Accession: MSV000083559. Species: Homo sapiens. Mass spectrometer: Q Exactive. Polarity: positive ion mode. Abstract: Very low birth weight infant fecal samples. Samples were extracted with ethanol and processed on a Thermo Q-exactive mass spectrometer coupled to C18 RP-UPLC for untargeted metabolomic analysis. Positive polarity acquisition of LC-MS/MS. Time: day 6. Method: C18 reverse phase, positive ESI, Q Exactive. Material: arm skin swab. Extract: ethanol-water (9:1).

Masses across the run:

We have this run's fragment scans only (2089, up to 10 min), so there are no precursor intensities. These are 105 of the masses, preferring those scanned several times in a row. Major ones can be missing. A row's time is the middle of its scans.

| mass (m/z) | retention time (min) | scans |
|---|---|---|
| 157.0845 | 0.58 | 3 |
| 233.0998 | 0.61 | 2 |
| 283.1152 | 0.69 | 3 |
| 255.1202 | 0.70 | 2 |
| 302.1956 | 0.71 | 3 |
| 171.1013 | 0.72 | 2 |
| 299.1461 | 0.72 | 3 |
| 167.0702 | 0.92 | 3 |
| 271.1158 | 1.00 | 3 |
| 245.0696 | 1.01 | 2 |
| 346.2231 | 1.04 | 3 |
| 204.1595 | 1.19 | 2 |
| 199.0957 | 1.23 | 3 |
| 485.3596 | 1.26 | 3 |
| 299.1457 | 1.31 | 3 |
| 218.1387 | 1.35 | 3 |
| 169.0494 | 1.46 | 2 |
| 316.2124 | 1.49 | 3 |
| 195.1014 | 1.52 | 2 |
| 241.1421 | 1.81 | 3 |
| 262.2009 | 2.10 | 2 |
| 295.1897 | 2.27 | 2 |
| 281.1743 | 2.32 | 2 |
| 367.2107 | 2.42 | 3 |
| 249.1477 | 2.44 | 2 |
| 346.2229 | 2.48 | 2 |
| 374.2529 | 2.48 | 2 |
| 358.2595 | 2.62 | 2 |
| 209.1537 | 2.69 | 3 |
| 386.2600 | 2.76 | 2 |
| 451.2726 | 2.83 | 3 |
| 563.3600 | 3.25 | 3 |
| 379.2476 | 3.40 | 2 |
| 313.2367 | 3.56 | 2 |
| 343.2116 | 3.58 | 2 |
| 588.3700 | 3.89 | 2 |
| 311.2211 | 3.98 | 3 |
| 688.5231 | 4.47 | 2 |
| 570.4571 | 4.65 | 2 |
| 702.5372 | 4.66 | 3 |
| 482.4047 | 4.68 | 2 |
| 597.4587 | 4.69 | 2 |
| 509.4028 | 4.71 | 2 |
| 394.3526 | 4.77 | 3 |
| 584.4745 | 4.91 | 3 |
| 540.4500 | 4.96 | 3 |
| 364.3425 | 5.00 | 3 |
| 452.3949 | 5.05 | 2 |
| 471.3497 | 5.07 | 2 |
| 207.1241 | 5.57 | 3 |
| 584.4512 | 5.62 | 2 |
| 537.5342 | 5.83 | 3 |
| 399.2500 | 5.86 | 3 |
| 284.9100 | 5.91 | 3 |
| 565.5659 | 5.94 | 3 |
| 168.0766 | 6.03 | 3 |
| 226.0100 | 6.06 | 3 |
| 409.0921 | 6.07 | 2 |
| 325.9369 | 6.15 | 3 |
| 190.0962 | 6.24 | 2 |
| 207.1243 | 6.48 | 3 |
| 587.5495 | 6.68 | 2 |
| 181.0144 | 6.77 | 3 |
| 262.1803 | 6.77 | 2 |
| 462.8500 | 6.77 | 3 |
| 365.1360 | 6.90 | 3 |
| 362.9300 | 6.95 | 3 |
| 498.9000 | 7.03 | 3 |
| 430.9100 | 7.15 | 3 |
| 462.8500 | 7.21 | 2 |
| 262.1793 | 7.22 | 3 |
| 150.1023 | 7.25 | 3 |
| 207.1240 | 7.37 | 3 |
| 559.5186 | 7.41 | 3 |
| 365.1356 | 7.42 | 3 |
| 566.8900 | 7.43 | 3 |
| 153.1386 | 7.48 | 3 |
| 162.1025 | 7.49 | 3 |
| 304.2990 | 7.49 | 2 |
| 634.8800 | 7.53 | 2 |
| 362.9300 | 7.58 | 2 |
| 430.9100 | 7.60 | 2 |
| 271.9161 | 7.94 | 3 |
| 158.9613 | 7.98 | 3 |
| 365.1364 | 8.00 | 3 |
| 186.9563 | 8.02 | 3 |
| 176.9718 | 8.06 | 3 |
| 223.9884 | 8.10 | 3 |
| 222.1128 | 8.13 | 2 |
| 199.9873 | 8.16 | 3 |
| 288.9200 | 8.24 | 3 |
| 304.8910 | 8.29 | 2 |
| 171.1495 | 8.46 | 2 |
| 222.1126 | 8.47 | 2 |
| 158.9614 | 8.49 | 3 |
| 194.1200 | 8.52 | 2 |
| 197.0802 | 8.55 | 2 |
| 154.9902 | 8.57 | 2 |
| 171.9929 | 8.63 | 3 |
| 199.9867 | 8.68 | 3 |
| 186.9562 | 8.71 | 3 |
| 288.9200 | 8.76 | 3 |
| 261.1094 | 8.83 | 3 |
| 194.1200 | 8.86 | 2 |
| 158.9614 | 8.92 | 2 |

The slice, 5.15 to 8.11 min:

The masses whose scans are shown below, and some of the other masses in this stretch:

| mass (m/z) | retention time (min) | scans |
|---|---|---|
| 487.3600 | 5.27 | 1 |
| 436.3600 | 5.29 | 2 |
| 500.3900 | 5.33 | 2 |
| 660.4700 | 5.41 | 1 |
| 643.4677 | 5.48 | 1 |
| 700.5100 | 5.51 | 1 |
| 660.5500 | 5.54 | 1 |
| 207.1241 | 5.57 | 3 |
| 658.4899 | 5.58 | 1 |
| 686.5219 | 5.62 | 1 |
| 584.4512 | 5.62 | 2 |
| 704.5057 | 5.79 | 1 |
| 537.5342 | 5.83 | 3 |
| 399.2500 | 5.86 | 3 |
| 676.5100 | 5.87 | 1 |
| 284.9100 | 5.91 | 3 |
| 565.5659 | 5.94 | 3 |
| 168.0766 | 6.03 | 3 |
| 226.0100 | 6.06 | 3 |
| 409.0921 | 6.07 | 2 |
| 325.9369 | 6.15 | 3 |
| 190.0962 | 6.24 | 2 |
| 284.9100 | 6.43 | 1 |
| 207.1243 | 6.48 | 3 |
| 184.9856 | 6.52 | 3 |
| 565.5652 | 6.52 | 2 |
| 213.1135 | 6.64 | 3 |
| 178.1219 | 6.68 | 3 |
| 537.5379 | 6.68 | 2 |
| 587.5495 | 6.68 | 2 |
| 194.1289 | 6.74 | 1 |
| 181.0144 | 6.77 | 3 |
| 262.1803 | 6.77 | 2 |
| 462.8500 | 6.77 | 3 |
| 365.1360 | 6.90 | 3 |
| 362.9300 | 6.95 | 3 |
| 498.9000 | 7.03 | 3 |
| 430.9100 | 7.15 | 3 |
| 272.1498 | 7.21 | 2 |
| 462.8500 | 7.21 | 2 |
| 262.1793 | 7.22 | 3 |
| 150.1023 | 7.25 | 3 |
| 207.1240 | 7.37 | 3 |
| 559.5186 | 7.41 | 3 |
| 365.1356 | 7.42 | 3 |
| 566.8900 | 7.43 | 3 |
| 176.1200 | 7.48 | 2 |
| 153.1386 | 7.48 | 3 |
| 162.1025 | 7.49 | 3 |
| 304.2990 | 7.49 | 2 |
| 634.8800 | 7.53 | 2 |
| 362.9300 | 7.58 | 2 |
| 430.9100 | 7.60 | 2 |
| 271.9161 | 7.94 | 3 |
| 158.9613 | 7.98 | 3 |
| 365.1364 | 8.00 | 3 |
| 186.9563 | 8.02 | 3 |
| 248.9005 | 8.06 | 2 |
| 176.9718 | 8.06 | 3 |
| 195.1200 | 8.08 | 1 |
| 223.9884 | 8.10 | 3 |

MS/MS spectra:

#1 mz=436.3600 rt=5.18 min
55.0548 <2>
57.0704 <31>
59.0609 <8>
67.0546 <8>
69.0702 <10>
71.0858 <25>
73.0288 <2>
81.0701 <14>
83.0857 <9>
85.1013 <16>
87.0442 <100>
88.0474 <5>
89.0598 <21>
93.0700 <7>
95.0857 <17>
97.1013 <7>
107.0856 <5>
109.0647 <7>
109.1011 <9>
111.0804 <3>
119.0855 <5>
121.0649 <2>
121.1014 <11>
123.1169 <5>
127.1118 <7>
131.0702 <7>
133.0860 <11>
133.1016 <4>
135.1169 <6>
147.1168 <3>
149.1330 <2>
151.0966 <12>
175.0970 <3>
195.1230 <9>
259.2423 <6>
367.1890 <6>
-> Small ions: 135.1169 C10H15+, 109.1011 C8H13+, 97.1013 C7H13+, 95.0857 C7H11+, 93.0700 C7H9+, 89.0598 C4H9O2+, 87.0442 C4H7O2+, 85.1013 C6H13+, 83.0857 C6H11+, 81.0701 C6H9+, 71.0858 C5H11+, 69.0702 C5H9+, 67.0546 C5H7+, 59.0609 C2H7N2+, 57.0704 C4H9+. Tentative formulas, best first: C23H50NO6+, score 0.27. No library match.

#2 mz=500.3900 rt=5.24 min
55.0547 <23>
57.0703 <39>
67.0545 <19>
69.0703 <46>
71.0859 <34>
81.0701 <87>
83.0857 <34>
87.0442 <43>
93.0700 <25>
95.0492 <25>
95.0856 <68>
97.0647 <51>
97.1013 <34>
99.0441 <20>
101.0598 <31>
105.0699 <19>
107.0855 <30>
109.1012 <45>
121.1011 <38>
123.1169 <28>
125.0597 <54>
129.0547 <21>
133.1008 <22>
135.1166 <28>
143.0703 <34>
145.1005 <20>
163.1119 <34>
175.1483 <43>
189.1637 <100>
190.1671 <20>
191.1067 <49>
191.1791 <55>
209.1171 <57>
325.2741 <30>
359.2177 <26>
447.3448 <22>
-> C28H54NO6+; most likely C28H50O6 as [M+NH4]+. No structure assigned. This scan alone may not settle the call. (p = 0.72).
Assigned peaks:
55.0547 = C4H7+
57.0703 = C4H9+
67.0545 = C5H7+
69.0703 = C5H9+
71.0859 = C5H11+
81.0701 = C6H9+
83.0857 = C6H11+
87.0442 = C4H7O2+
93.0700 = C7H9+
95.0492 = C6H7O+
95.0856 = C7H11+
97.0647 = C6H9O+
97.1013 = C7H13+
99.0441 = C5H7O2+
101.0598 = C5H9O2+
105.0699 = C8H9+
107.0855 = C8H11+
109.1012 = C8H13+
123.1169 = C9H15+
125.0597 = C7H9O2+
129.0547 = C6H9O3+
133.1008 = C10H13+
135.1166 = C10H15+
143.0703 = C7H11O3+
145.1005 = C11H13+
163.1119 = C11H15O+
175.1483 = C13H19+
189.1637 = C14H21+
191.1067 = C12H15O2+
191.1791 = C14H23+
209.1171 = C12H17O3+
325.2741 = C20H37O3+
447.3448 = C28H47O4+

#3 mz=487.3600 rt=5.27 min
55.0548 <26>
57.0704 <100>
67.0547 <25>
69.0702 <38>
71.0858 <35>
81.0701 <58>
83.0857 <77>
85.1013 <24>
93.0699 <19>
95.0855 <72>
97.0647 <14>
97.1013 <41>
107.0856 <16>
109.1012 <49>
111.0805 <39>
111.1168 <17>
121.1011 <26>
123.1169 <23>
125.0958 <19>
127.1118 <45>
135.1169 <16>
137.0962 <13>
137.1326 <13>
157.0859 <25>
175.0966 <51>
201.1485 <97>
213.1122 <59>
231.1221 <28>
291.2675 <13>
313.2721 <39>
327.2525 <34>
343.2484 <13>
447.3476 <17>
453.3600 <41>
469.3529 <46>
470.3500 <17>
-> Tentative formulas, best first: C27H51O7+, score 0.64; C25H52NaO7+, score 0.13. Top candidate: [M+H]+ of C27H50O7. Assuming C27H51O7+: fragments: 469.3529 C27H49O6+, 343.2484 C19H35O5+, 327.2525 C19H35O4+, 313.2721 C19H37O3+, 291.2675 C20H35O+, 231.1221 C11H19O5+, 213.1122 C11H17O4+, 201.1485 C11H21O3+, 175.0966 C8H15O4+, 157.0859 C8H13O3+, 137.1326 C10H17+, 137.0962 C9H13O+, 135.1169 C10H15+, 127.1118 C8H15O+, 123.1169 C9H15+, 111.1168 C8H15+, 111.0805 C7H11O+, 109.1012 C8H13+, 107.0856 C8H11+, 97.1013 C7H13+, 97.0647 C6H9O+, 95.0855 C7H11+, 93.0699 C7H9+, 85.1013 C6H13+, 83.0857 C6H11+, 81.0701 C6H9+, 71.0858 C5H11+, 69.0702 C5H9+, 67.0547 C5H7+, 57.0704 C4H9+, 55.0548 C4H7+. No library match.

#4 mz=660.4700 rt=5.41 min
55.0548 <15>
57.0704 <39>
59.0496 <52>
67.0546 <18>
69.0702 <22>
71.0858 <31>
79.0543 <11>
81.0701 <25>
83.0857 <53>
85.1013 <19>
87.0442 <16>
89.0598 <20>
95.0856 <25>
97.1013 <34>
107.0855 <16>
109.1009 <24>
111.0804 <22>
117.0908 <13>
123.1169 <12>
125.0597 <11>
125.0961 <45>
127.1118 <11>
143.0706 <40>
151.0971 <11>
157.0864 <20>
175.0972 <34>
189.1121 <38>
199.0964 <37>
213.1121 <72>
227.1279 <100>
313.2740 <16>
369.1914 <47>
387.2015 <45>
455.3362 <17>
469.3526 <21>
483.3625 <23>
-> Ion formula probably C35H66NO10+.
Assigned peaks:
55.0548 = C4H7+
57.0704 = C4H9+
59.0496 = C3H7O+
67.0546 = C5H7+
69.0702 = C5H9+
71.0858 = C5H11+
79.0543 = C6H7+
81.0701 = C6H9+
83.0857 = C6H11+
85.1013 = C6H13+
87.0442 = C4H7O2+
95.0856 = C7H11+
97.1013 = C7H13+
107.0855 = C8H11+
109.1009 = C8H13+
111.0804 = C7H11O+
117.0908 = C6H13O2+
123.1169 = C9H15+
125.0597 = C7H9O2+
127.1118 = C8H15O+
143.0706 = C7H11O3+
151.0971 = C6H15O4+
157.0864 = C8H13O3+
175.0972 = C8H15O4+
189.1121 = C9H17O4+
199.0964 = C10H15O4+
213.1121 = C11H17O4+
227.1279 = C12H19O4+
313.2740 = C19H37O3+
387.2015 = C19H31O8+
455.3362 = C26H47O6+
469.3526 = C27H49O6+

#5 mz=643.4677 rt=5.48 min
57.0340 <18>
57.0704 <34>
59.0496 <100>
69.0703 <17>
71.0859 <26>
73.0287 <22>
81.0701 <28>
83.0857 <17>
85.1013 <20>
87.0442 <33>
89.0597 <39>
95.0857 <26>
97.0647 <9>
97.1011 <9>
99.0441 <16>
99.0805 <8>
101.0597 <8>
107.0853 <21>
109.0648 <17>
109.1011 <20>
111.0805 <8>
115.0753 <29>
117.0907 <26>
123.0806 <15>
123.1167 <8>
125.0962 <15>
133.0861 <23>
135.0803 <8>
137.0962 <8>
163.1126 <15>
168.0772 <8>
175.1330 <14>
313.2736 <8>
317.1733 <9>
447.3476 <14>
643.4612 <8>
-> Small ions: 163.1126 C11H15O+, 123.1167 C9H15+, 109.1011 C8H13+, 107.0853 C8H11+, 97.1011 C7H13+, 95.0857 C7H11+, 89.0597 C4H9O2+, 87.0442 C4H7O2+, 85.1013 C6H13+, 83.0857 C6H11+, 81.0701 C6H9+, 73.0287 C3H5O2+, 71.0859 C5H11+, 69.0703 C5H9+, 59.0496 C3H7O+, 57.0704 C4H9+, 57.0340 C3H5O+. Formula: undetermined. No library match.

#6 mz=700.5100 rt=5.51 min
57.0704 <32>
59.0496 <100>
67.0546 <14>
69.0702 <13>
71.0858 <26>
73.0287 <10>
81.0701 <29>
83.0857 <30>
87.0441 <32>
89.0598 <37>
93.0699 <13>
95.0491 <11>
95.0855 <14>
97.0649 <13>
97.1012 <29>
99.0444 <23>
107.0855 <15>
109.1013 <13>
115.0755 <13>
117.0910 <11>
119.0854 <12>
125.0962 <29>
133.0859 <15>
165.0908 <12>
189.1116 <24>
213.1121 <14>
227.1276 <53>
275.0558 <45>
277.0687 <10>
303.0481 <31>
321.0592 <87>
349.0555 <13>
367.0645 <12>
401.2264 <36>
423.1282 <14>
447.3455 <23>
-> Small ions: 119.0854 C9H11+, 109.1013 C8H13+, 107.0855 C8H11+, 97.1012 C7H13+, 95.0855 C7H11+, 93.0699 C7H9+, 89.0598 C4H9O2+, 87.0441 C4H7O2+, 83.0857 C6H11+, 81.0701 C6H9+, 73.0287 C3H5O2+, 71.0858 C5H11+, 69.0702 C5H9+, 67.0546 C5H7+, 59.0496 C3H7O+, 57.0704 C4H9+. Formula: undetermined. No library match.

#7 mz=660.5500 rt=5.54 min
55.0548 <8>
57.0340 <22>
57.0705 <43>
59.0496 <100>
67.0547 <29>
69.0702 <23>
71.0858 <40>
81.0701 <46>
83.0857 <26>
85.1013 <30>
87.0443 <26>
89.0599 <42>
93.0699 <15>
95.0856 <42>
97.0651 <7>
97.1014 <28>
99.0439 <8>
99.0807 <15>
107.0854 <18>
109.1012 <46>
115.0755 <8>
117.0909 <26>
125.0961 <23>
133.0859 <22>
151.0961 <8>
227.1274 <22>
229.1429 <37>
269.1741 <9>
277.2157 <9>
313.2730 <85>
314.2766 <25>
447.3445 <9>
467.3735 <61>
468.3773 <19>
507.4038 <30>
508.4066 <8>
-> Small ions: 109.1012 C8H13+, 107.0854 C8H11+, 97.1014 C7H13+, 95.0856 C7H11+, 93.0699 C7H9+, 89.0599 C4H9O2+, 87.0443 C4H7O2+, 85.1013 C6H13+, 83.0857 C6H11+, 81.0701 C6H9+, 71.0858 C5H11+, 69.0702 C5H9+, 67.0547 C5H7+, 59.0496 C3H7O+, 57.0705 C4H9+, 57.0340 C3H5O+, 55.0548 C4H7+. Formula: undetermined. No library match.

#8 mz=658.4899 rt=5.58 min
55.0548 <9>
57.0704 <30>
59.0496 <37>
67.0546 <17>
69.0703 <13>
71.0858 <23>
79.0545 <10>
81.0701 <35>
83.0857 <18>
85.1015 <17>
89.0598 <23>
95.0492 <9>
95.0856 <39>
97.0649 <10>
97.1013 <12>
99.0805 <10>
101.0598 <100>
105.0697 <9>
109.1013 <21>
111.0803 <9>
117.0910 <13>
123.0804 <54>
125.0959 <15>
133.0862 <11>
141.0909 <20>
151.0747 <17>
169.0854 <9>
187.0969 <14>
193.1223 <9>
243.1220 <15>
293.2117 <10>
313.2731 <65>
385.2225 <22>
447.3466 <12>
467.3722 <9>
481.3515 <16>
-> Ion formula probably C36H68NO9+.
Assigned peaks:
55.0548 = C4H7+
57.0704 = C4H9+
59.0496 = C3H7O+
67.0546 = C5H7+
69.0703 = C5H9+
71.0858 = C5H11+
79.0545 = C6H7+
81.0701 = C6H9+
83.0857 = C6H11+
85.1015 = C6H13+
95.0492 = C6H7O+
95.0856 = C7H11+
97.0649 = C6H9O+
97.1013 = C7H13+
99.0805 = C6H11O+
101.0598 = C5H9O2+
105.0697 = C8H9+
109.1013 = C8H13+
111.0803 = C7H11O+
117.0910 = C6H13O2+
141.0909 = C8H13O2+
151.0747 = C9H11O2+
169.0854 = C9H13O3+
187.0969 = C9H15O4+
193.1223 = C12H17O2+
243.1220 = C12H19O5+
293.2117 = C18H29O3+
313.2731 = C19H37O3+
385.2225 = C20H33O7+
467.3722 = C28H51O5+
481.3515 = C28H49O6+

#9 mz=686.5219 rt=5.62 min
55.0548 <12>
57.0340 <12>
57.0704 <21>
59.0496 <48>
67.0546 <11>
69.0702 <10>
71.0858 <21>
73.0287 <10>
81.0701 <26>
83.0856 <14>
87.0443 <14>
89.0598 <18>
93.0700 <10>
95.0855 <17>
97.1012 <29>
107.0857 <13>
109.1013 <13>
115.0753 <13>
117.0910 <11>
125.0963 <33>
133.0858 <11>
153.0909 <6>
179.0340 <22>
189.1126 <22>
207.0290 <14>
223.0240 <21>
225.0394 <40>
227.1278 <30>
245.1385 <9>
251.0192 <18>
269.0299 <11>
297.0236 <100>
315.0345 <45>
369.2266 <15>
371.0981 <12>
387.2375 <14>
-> Ion formula probably C38H72NO9+. This scan alone may not settle the call. (p = 0.89).
Assigned peaks:
55.0548 = C4H7+
57.0340 = C3H5O+
57.0704 = C4H9+
59.0496 = C3H7O+
67.0546 = C5H7+
69.0702 = C5H9+
71.0858 = C5H11+
73.0287 = C3H5O2+
81.0701 = C6H9+
83.0856 = C6H11+
87.0443 = C4H7O2+
93.0700 = C7H9+
95.0855 = C7H11+
97.1012 = C7H13+
107.0857 = C8H11+
109.1013 = C8H13+
115.0753 = C6H11O2+
117.0910 = C6H13O2+
153.0909 = C9H13O2+
179.0340 = C9H7O4+
189.1126 = C9H17O4+
207.0290 = C10H7O5+
223.0240 = C10H7O6+
225.0394 = C10H9O6+
227.1278 = C12H19O4+
245.1385 = C12H21O5+
369.2266 = C20H33O6+
387.2375 = C20H35O7+

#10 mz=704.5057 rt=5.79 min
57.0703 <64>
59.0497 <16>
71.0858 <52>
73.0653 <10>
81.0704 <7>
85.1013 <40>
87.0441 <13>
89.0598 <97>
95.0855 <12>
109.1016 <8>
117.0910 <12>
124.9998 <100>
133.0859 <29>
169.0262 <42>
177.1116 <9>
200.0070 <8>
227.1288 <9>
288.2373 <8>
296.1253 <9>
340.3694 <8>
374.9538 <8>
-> Small ions: 109.1016 C8H13+, 95.0855 C7H11+, 89.0598 C4H9O2+, 87.0441 C4H7O2+, 85.1013 C6H13+, 81.0704 C6H9+, 71.0858 C5H11+, 59.0497 C3H7O+, 57.0703 C4H9+. Tentative formulas, best first: C39H71NNaO8+, score 0.09. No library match.

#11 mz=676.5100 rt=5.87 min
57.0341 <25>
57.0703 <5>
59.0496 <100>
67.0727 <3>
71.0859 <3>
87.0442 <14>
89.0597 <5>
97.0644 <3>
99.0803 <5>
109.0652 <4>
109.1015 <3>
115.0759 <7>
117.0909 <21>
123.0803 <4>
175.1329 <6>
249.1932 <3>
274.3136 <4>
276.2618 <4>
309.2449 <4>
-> Small ions: 89.0597 C4H9O2+, 87.0442 C4H7O2+, 59.0496 C3H7O+, 57.0341 C3H5O+. Tentative formulas, best first: C40H70NO7+, score 0.12. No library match.

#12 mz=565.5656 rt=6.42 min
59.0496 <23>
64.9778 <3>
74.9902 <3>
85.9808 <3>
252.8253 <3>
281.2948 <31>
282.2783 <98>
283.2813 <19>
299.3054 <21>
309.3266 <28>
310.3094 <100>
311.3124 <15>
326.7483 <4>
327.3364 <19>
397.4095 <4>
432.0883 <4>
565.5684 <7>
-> Likely N-[2-(hexadecanoylamino)ethyl]octadecanamide, CCCCCCCCCCCCCCCCCC(=O)NCCNC(=O)CCCCCCCCCCCCCCC or a close isomer (C36H72N2O2, [M+H]+). (p = 0.73).
Assigned peaks:
59.0496 = C3H7O+
281.2948 = C18H37N2+
282.2783 = C18H36NO+
299.3054 = C18H39N2O+
309.3266 = C20H41N2+
310.3094 = C20H40NO+
327.3364 = C20H43N2O+
565.5684 = C36H73N2O2+ precursor

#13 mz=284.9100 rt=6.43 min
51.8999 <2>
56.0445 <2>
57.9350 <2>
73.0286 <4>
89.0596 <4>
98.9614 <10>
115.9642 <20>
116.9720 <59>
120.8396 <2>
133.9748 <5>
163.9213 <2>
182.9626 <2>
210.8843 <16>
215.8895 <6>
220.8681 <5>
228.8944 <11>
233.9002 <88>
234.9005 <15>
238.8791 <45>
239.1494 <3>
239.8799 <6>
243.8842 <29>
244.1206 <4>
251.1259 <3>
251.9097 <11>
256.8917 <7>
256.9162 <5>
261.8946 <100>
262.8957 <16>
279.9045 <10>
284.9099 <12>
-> Likely inorganic or metal-containing ion. (p = 0.80)

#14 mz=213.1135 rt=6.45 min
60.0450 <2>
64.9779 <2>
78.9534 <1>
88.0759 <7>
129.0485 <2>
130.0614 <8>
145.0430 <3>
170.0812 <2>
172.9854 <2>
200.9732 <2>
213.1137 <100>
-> Ion formula probably C12H13N4+. Another ion of the same compound would help confirm this.

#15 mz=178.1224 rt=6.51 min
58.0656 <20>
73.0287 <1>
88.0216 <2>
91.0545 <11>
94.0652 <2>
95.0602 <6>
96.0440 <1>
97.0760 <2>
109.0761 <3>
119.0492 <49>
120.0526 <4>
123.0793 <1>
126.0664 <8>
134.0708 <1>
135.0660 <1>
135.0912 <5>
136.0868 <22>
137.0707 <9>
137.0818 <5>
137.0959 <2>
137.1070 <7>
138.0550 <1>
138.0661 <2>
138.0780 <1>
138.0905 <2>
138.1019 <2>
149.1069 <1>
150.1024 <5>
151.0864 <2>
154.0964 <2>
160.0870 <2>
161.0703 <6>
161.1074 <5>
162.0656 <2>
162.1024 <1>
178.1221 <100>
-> C11H16NO+; most likely C11H16NO as [M]+. No structure assigned. This scan alone may not settle the call. (p = 0.79).
Assigned peaks:
58.0656 = C3H8N+
91.0545 = C7H7+
94.0652 = C6H8N+
119.0492 = C8H7O+
178.1221 = C11H16NO+ precursor
Possible structures for C11H16NO [M]+ (probability):
trimethyl(phenacyl)azanium, C[N+](C)(C)CC(=O)c1ccccc1, p=29%
(3-formylphenyl)methyl-trimethylazanium, C[N+](C)(C)Cc1cccc(C=O)c1, p=4%
(2-formylphenyl)methyl-trimethylazanium, C[N+](C)(C)Cc1ccccc1C=O, p=3%
other, p=64%

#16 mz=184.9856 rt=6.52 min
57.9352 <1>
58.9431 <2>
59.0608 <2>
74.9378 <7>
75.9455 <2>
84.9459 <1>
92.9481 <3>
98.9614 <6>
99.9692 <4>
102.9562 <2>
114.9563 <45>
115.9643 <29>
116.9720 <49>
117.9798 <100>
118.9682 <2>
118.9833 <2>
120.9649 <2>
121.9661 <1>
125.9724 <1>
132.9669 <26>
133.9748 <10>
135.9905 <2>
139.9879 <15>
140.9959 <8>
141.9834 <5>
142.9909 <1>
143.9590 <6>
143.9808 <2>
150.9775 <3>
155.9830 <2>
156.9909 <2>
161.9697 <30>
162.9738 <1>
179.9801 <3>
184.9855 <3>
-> Likely inorganic or metal-containing ion. (p = 0.80)

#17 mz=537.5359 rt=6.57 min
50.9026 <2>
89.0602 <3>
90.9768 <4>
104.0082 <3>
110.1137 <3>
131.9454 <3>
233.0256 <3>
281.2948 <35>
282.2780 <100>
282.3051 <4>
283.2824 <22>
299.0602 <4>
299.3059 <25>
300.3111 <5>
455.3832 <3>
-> [M+H]+ of C34H68N2O2; a weak lead is N-[2-(hexadecanoylamino)ethyl]hexadecanamide, CCCCCCCCCCCCCCCC(=O)NCCNC(=O)CCCCCCCCCCCCCCC or something close to it. (p = 0.67). Likely class: Fatty Acyls.
Assigned peaks:
281.2948 = C18H37N2+
282.2780 = C18H36NO+
299.3059 = C18H39N2O+

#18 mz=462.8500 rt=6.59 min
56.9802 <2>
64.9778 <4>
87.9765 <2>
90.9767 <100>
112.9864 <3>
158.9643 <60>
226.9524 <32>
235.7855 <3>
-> Probably not a sample metabolite as such: salt cluster ion, C4H8O10Cl2Na6K+. (p = 0.87)

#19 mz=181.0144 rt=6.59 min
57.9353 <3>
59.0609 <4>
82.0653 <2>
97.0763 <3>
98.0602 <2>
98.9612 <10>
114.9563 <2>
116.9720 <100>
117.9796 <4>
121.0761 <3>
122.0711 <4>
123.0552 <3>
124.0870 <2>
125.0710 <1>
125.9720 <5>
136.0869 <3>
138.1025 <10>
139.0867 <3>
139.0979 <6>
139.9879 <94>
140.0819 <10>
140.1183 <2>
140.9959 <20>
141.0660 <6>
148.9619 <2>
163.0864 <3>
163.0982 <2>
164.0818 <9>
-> Probably not a sample metabolite as such: nickel adduct ion, NiC6H9N3+. (p = 0.54)

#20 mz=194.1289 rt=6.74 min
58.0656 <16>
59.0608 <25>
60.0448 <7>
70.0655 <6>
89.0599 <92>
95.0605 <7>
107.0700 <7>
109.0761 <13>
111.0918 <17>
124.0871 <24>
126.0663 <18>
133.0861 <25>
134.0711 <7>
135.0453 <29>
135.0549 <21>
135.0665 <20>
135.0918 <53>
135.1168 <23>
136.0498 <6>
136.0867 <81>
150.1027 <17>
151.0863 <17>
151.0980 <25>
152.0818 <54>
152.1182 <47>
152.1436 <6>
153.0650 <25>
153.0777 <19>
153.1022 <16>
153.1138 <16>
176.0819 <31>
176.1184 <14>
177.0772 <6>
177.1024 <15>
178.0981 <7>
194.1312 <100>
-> Losses from the precursor: C2H2O to 152.1182, C3H6 to 152.0818, C3H9N to 135.0549, C5H8 to 126.0663. Small ions: 135.1168 C10H15+, 111.0918 C6H11N2+, 109.0761 C6H9N2+, 95.0605 C5H7N2+, 70.0655 C4H8N+, 60.0448 C2H6NO+, 59.0608 C2H7N2+, 58.0656 C3H8N+. Formula: undetermined. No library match.

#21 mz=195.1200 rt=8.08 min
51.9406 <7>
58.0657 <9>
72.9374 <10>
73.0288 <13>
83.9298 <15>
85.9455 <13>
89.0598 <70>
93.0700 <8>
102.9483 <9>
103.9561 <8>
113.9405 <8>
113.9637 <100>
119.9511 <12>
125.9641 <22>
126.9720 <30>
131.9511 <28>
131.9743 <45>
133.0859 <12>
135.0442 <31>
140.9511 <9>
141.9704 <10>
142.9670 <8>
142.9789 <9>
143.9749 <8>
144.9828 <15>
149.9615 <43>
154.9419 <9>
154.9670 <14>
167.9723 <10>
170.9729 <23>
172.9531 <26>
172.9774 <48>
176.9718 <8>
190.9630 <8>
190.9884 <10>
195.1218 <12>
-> Small ions: 93.0700 C7H9+. Formula: undetermined. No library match.

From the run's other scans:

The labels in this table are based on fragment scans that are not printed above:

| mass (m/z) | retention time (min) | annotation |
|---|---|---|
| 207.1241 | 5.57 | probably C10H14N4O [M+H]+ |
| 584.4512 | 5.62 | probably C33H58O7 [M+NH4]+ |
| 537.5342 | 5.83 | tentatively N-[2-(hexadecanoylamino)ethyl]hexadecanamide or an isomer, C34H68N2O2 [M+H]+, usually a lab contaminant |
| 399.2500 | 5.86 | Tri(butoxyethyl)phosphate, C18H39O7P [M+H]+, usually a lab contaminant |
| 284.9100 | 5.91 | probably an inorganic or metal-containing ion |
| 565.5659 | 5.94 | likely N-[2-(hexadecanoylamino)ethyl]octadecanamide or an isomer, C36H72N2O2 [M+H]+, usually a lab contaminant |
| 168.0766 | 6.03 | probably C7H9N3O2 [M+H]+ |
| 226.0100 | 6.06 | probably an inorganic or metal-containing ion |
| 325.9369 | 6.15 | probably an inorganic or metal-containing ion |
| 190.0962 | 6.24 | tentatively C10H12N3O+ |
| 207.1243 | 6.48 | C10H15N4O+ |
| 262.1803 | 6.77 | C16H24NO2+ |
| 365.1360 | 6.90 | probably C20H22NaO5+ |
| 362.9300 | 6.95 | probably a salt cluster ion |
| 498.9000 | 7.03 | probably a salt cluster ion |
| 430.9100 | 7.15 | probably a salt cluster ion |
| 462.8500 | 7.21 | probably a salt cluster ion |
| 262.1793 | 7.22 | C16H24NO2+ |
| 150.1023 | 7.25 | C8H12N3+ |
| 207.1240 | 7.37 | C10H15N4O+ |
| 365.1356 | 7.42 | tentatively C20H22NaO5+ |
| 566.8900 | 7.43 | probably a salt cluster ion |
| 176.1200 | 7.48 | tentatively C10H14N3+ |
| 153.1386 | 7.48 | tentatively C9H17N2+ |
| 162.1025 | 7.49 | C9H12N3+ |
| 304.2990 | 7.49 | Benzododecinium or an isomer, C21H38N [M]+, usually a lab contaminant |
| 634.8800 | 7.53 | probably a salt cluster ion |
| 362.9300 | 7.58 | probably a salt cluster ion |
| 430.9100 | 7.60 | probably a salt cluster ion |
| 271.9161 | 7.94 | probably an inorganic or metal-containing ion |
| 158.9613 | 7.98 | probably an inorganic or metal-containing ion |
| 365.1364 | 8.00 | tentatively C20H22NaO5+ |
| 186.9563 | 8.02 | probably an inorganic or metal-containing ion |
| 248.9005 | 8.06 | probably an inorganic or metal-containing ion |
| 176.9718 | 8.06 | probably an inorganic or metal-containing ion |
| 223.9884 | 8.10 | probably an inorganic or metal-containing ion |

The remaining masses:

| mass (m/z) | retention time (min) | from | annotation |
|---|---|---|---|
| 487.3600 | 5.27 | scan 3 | unassigned |
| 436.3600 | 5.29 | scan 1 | unassigned |
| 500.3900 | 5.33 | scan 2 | probably C28H50O6 [M+NH4]+ |
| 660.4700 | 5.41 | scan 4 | tentatively C35H66NO10+ |
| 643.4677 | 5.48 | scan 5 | unassigned |
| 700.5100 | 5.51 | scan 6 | unassigned |
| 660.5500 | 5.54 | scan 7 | unassigned |
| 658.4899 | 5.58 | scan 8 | tentatively C36H68NO9+ |
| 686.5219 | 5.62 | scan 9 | tentatively C38H72NO9+ |
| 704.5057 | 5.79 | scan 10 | unassigned |
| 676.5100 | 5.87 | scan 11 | unassigned |
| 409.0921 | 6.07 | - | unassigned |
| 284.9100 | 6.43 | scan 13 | probably an inorganic or metal-containing ion |
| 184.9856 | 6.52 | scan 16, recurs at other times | probably an inorganic or metal-containing ion (perhaps background, or a peak's tail) |
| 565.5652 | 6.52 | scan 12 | likely N-[2-(hexadecanoylamino)ethyl]octadecanamide or an isomer, C36H72N2O2 [M+H]+, usually a lab contaminant |
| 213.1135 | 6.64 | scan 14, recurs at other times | tentatively C12H13N4+ (perhaps background, or a peak's tail) |
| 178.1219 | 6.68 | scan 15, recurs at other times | probably C11H16NO [M]+ (perhaps background, or a peak's tail) |
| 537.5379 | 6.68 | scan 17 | tentatively N-[2-(hexadecanoylamino)ethyl]hexadecanamide or an isomer, C34H68N2O2 [M+H]+, usually a lab contaminant |
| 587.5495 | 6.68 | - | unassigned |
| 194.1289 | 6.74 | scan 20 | unassigned |
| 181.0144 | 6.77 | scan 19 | probably a nickel adduct ion |
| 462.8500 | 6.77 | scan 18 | probably a salt cluster ion |
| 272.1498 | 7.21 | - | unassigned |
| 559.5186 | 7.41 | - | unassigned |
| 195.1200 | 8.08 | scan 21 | unassigned |